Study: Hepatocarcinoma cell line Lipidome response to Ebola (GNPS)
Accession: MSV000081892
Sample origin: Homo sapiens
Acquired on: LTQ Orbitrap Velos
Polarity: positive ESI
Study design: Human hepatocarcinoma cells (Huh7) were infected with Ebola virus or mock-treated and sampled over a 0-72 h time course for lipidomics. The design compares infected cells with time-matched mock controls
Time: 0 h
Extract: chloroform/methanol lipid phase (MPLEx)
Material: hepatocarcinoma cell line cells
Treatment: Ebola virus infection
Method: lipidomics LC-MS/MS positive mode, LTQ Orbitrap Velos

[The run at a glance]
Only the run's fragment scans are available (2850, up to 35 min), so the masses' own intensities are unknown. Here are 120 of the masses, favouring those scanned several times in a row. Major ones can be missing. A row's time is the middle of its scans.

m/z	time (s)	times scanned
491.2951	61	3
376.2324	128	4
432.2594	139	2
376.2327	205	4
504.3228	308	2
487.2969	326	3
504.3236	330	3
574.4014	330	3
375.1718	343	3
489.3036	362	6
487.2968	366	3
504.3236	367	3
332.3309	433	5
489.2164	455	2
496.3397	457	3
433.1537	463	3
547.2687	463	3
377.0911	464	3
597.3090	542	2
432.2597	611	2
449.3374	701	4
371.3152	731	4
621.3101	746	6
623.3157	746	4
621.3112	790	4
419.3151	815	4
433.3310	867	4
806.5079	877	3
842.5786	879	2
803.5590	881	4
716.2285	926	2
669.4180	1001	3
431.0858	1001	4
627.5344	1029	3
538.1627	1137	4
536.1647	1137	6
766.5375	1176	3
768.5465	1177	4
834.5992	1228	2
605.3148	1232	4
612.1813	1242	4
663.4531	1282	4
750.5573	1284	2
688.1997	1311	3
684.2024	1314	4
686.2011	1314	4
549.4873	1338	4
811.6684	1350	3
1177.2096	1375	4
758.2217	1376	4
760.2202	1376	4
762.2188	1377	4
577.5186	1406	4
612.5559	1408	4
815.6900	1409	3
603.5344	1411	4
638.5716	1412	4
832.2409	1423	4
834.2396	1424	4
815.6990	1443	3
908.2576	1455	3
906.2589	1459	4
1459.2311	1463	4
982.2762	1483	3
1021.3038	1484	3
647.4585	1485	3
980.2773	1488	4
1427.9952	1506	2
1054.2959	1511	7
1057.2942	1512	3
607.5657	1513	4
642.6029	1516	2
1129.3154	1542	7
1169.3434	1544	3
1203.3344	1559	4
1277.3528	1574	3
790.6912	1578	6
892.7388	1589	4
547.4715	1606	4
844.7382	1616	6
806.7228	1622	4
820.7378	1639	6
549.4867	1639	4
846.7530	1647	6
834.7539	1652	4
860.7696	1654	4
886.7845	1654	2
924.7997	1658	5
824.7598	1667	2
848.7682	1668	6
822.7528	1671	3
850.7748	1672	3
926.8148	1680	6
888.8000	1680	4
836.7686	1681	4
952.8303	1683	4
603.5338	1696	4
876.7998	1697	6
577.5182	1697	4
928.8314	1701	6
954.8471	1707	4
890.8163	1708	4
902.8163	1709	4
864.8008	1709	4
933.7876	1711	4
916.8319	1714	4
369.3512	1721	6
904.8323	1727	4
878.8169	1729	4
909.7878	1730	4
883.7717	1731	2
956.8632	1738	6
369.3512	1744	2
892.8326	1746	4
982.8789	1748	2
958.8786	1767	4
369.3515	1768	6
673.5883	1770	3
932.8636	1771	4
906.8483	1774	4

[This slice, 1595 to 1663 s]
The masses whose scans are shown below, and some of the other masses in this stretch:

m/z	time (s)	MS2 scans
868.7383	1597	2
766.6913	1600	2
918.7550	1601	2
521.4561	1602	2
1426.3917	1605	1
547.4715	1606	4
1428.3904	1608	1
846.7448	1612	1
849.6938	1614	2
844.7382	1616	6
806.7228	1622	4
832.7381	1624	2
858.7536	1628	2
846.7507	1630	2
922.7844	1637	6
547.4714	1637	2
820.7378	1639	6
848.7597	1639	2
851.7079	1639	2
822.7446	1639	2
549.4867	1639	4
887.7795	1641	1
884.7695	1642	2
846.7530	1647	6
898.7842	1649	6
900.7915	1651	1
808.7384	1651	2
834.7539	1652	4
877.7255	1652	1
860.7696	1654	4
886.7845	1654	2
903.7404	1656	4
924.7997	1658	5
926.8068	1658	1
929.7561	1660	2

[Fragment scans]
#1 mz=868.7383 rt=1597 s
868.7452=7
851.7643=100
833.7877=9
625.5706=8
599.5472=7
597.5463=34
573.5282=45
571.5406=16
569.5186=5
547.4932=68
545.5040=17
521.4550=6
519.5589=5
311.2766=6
Ion formula probably C55H98NO6+. Likely class: Glycerolipids.
Peak assignments:
- 868.7452 C55H98NO6+ (precursor)
- 597.5463 C37H73O5+
- 573.5282 C41H67N+•
- 547.4932 C32H67O6+

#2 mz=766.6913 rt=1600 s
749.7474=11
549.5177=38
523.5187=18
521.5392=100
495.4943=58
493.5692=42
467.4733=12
Ion formula probably C47H92NO6+.

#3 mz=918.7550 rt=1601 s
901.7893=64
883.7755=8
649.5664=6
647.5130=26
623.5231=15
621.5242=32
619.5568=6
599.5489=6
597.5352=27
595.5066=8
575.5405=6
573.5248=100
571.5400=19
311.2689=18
Ion formula probably C59H100NO6+. Likely class: Glycerolipids.
Peak assignments:
- 647.5130 C39H69NO6+•
- 623.5231 C38H71O6+
- 621.5242 C42H69O3+
- 575.5405 C38H71O3+
- 573.5248 C38H69O3+

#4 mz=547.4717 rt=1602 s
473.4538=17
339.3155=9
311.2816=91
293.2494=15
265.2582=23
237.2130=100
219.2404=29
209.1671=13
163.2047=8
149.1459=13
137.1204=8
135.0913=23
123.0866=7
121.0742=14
Ion formula probably C35H63O4+. This scan alone may not settle the call. Some main peaks are unassigned, so the spectrum may be mixed.

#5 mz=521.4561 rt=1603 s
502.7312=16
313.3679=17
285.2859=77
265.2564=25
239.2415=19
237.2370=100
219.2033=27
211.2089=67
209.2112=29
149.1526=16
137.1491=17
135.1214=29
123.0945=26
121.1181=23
Ion formula probably C33H61O4+. Some main peaks are unassigned, so the spectrum may be mixed.

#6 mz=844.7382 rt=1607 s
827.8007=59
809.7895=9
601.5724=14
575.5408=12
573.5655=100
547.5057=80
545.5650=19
Ion formula probably C53H98NO6+.

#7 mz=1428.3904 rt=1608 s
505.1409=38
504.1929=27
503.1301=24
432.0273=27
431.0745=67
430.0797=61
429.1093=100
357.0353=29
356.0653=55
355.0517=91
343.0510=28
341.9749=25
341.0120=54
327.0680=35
Reads as siloxane background ion. This scan alone may not settle the call.

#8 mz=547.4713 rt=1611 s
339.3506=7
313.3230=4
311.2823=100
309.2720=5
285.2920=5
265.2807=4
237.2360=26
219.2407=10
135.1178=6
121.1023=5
Ion formula probably C35H63O4+. This scan alone may not settle the call. Some main peaks are unassigned, so the spectrum may be mixed.

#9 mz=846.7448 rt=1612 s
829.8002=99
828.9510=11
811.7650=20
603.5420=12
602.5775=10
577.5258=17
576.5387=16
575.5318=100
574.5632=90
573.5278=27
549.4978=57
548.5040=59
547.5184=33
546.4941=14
Ion formula probably C53H98NO6+. The selected precursor is its M+2 isotope peak.

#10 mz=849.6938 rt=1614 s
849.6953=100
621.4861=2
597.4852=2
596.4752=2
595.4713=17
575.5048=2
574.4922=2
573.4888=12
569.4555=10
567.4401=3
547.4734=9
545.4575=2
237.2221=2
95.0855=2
Ion formula probably C53H94NaO6+.
Peak assignments:
- 849.6953 C53H94NaO6+ (precursor)
- 621.4861 C39H66NaO4+
- 597.4852 C37H66NaO4+
- 575.5048 C37H67O4+
- 573.4888 C37H65O4+
- 547.4734 C35H63O4+
- 545.4575 C35H61O4+
- 237.2221 C16H29O+
- 95.0855 C7H11+

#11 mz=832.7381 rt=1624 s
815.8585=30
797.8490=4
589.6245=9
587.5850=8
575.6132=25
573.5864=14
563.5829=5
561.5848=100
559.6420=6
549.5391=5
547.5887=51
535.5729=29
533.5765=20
Composition C52H98NO6+; not identified further. This scan alone may not settle the call.
Peak assignments:
- 575.6132 C40H79O+

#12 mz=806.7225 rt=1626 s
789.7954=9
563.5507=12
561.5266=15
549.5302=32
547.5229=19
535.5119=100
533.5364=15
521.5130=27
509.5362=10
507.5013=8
Ion formula probably C50H96NO6+. This scan alone may not settle the call.

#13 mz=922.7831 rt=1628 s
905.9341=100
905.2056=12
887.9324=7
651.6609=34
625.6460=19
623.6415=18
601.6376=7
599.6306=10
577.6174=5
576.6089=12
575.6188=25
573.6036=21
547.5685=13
Ion formula probably C59H104NO6+. This scan alone may not settle the call.

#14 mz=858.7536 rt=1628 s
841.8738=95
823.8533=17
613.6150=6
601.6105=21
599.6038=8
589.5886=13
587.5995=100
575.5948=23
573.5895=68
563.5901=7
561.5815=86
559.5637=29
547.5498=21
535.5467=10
Composition C54H100NO6+; not identified further. This scan alone may not settle the call.

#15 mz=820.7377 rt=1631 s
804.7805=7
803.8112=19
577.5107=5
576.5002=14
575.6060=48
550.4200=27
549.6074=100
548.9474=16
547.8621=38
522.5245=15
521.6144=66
Ion formula probably C51H98NO6+. This scan alone may not settle the call.

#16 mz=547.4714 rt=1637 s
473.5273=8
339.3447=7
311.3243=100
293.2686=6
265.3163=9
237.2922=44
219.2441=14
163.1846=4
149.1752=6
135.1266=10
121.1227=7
Composition C35H63O4+; not identified further. This scan alone may not settle the call. Some main peaks are unassigned, so the spectrum may be mixed.

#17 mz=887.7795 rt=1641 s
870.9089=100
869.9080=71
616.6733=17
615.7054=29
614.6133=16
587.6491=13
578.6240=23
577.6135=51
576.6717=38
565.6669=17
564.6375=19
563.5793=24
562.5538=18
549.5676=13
Ion formula probably C55H103N2O6+. Another ion of the same compound would help confirm this.

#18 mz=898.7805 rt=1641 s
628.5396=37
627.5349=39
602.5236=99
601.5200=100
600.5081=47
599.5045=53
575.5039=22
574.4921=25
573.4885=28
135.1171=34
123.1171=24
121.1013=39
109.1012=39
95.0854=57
Ion formula probably C57H104NO6+.
Peak assignments:
- 627.5349 C41H71O4+
- 601.5200 C39H69O4+
- 599.5045 C39H67O4+
- 575.5039 C37H67O4+
- 573.4885 C37H65O4+
- 135.1171 C10H15+
- 123.1171 C9H15+
- 121.1013 C9H13+
- 109.1012 C8H13+
- 95.0854 C7H11+

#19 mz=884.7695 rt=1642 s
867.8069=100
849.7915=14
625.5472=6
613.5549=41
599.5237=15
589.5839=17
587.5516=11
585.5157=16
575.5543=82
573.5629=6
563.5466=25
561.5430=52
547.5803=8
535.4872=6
Composition C56H102NO6+; not identified further.

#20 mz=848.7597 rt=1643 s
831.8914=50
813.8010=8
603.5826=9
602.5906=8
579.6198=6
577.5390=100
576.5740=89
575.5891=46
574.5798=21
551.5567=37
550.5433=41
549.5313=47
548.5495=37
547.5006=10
Ion formula probably C53H100NO6+. The selected precursor is its M+2 isotope peak.

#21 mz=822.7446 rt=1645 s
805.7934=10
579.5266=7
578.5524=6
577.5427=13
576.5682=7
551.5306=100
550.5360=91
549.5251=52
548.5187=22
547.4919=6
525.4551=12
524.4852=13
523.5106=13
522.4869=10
Ion formula probably C51H98NO6+. The selected precursor is its M+2 isotope peak.

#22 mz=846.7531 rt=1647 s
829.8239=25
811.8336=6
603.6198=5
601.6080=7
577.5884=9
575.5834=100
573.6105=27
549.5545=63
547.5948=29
Composition C53H100NO6+; not identified further. This scan alone may not settle the call.

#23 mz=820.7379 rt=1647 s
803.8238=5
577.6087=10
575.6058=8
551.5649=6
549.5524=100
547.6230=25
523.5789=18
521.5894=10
Ion formula probably C51H98NO6+.

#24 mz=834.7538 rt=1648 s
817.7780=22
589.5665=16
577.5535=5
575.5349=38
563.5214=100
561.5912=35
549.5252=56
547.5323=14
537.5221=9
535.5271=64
Ion formula probably C52H100NO6+. This scan alone may not settle the call.

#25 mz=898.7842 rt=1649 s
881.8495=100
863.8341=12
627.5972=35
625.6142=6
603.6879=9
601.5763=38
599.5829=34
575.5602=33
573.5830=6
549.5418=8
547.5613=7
Ion formula probably C57H104NO6+. This scan alone may not settle the call.

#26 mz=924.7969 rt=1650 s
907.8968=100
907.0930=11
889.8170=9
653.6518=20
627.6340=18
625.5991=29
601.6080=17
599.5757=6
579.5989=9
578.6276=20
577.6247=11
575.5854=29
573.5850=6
Ion formula probably C59H106NO6+. This scan alone may not settle the call.

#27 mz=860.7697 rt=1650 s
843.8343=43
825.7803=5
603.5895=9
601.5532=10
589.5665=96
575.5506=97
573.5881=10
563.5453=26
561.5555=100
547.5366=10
Ion formula probably C54H102NO6+. This scan alone may not settle the call.

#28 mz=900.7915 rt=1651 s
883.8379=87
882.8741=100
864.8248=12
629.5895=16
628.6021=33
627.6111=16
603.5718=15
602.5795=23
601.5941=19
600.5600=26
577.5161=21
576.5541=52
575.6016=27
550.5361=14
Ion formula probably C57H104NO6+. The selected precursor is its M+2 isotope peak.

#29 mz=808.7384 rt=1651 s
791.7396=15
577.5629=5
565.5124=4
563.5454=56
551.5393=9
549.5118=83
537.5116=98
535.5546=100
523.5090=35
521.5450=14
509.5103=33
Ion formula probably C50H98NO6+.
Peak assignments:
- 551.5393 C36H71O3+
- 523.5090 C34H67O3+

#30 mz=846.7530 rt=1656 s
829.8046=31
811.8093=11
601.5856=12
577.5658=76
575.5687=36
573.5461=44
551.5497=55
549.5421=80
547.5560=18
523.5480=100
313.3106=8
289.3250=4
Ion formula probably C53H100NO6+.

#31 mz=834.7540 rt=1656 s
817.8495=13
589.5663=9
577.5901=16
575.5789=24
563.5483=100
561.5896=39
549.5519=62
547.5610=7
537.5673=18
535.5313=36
Ion formula probably C52H100NO6+.

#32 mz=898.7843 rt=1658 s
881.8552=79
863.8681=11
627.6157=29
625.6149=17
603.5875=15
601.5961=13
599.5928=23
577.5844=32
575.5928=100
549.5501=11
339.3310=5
Ion formula probably C57H104NO6+.

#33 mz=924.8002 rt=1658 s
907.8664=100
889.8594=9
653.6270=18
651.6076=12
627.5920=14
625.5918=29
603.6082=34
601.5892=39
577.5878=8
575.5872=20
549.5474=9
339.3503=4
Ion formula probably C59H106NO6+.

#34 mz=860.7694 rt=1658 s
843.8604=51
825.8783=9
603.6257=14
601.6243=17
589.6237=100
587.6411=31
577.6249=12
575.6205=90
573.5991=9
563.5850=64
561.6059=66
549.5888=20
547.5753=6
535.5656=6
Ion formula probably C54H102NO6+.

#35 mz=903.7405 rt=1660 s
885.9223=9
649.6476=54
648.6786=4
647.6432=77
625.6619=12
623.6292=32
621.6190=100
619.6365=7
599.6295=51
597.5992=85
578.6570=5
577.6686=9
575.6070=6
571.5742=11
Composition C57H100NaO6+; not identified further. This scan alone may not settle the call.

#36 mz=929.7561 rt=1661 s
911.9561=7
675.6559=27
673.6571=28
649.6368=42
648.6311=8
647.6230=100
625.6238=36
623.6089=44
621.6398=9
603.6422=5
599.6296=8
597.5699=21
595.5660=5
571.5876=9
Ion formula probably C59H102NaO6+. This scan alone may not settle the call.

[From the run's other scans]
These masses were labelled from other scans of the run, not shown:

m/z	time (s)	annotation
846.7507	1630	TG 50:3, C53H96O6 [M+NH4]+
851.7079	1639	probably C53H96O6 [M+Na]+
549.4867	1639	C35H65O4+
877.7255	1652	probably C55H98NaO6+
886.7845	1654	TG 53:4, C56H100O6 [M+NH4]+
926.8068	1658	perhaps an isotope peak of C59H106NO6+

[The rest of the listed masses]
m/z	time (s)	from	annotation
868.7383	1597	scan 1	tentatively C55H98NO6+
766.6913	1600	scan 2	tentatively C47H92NO6+
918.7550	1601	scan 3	tentatively C59H100NO6+
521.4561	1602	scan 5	tentatively C33H61O4+ (the spectrum may be mixed)
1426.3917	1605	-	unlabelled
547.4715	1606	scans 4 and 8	tentatively C35H63O4+ (the spectrum may be mixed)
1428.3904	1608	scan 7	probably a siloxane background ion
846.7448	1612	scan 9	perhaps an isotope peak of C53H98NO6+
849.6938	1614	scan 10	tentatively C53H94NaO6+
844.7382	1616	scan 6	tentatively C53H98NO6+
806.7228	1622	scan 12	tentatively C50H96NO6+
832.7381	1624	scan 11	probably C52H98NO6+
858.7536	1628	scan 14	probably C54H100NO6+
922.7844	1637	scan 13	tentatively C59H104NO6+
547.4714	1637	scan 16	probably C35H63O4+ (the spectrum may be mixed)
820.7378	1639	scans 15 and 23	tentatively C51H98NO6+
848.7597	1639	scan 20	perhaps an isotope peak of C53H100NO6+
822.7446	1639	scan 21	perhaps an isotope peak of C51H98NO6+
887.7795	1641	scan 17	tentatively C55H103N2O6+
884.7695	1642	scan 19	probably C56H102NO6+
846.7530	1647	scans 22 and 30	probably C53H100NO6+
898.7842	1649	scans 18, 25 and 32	tentatively C57H104NO6+
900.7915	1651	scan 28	perhaps an isotope peak of C57H104NO6+
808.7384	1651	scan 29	tentatively C50H98NO6+
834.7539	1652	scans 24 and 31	tentatively C52H100NO6+
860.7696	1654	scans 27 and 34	tentatively C54H102NO6+
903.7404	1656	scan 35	probably C57H100NaO6+
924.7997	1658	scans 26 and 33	tentatively C59H106NO6+
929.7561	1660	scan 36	tentatively C59H102NaO6+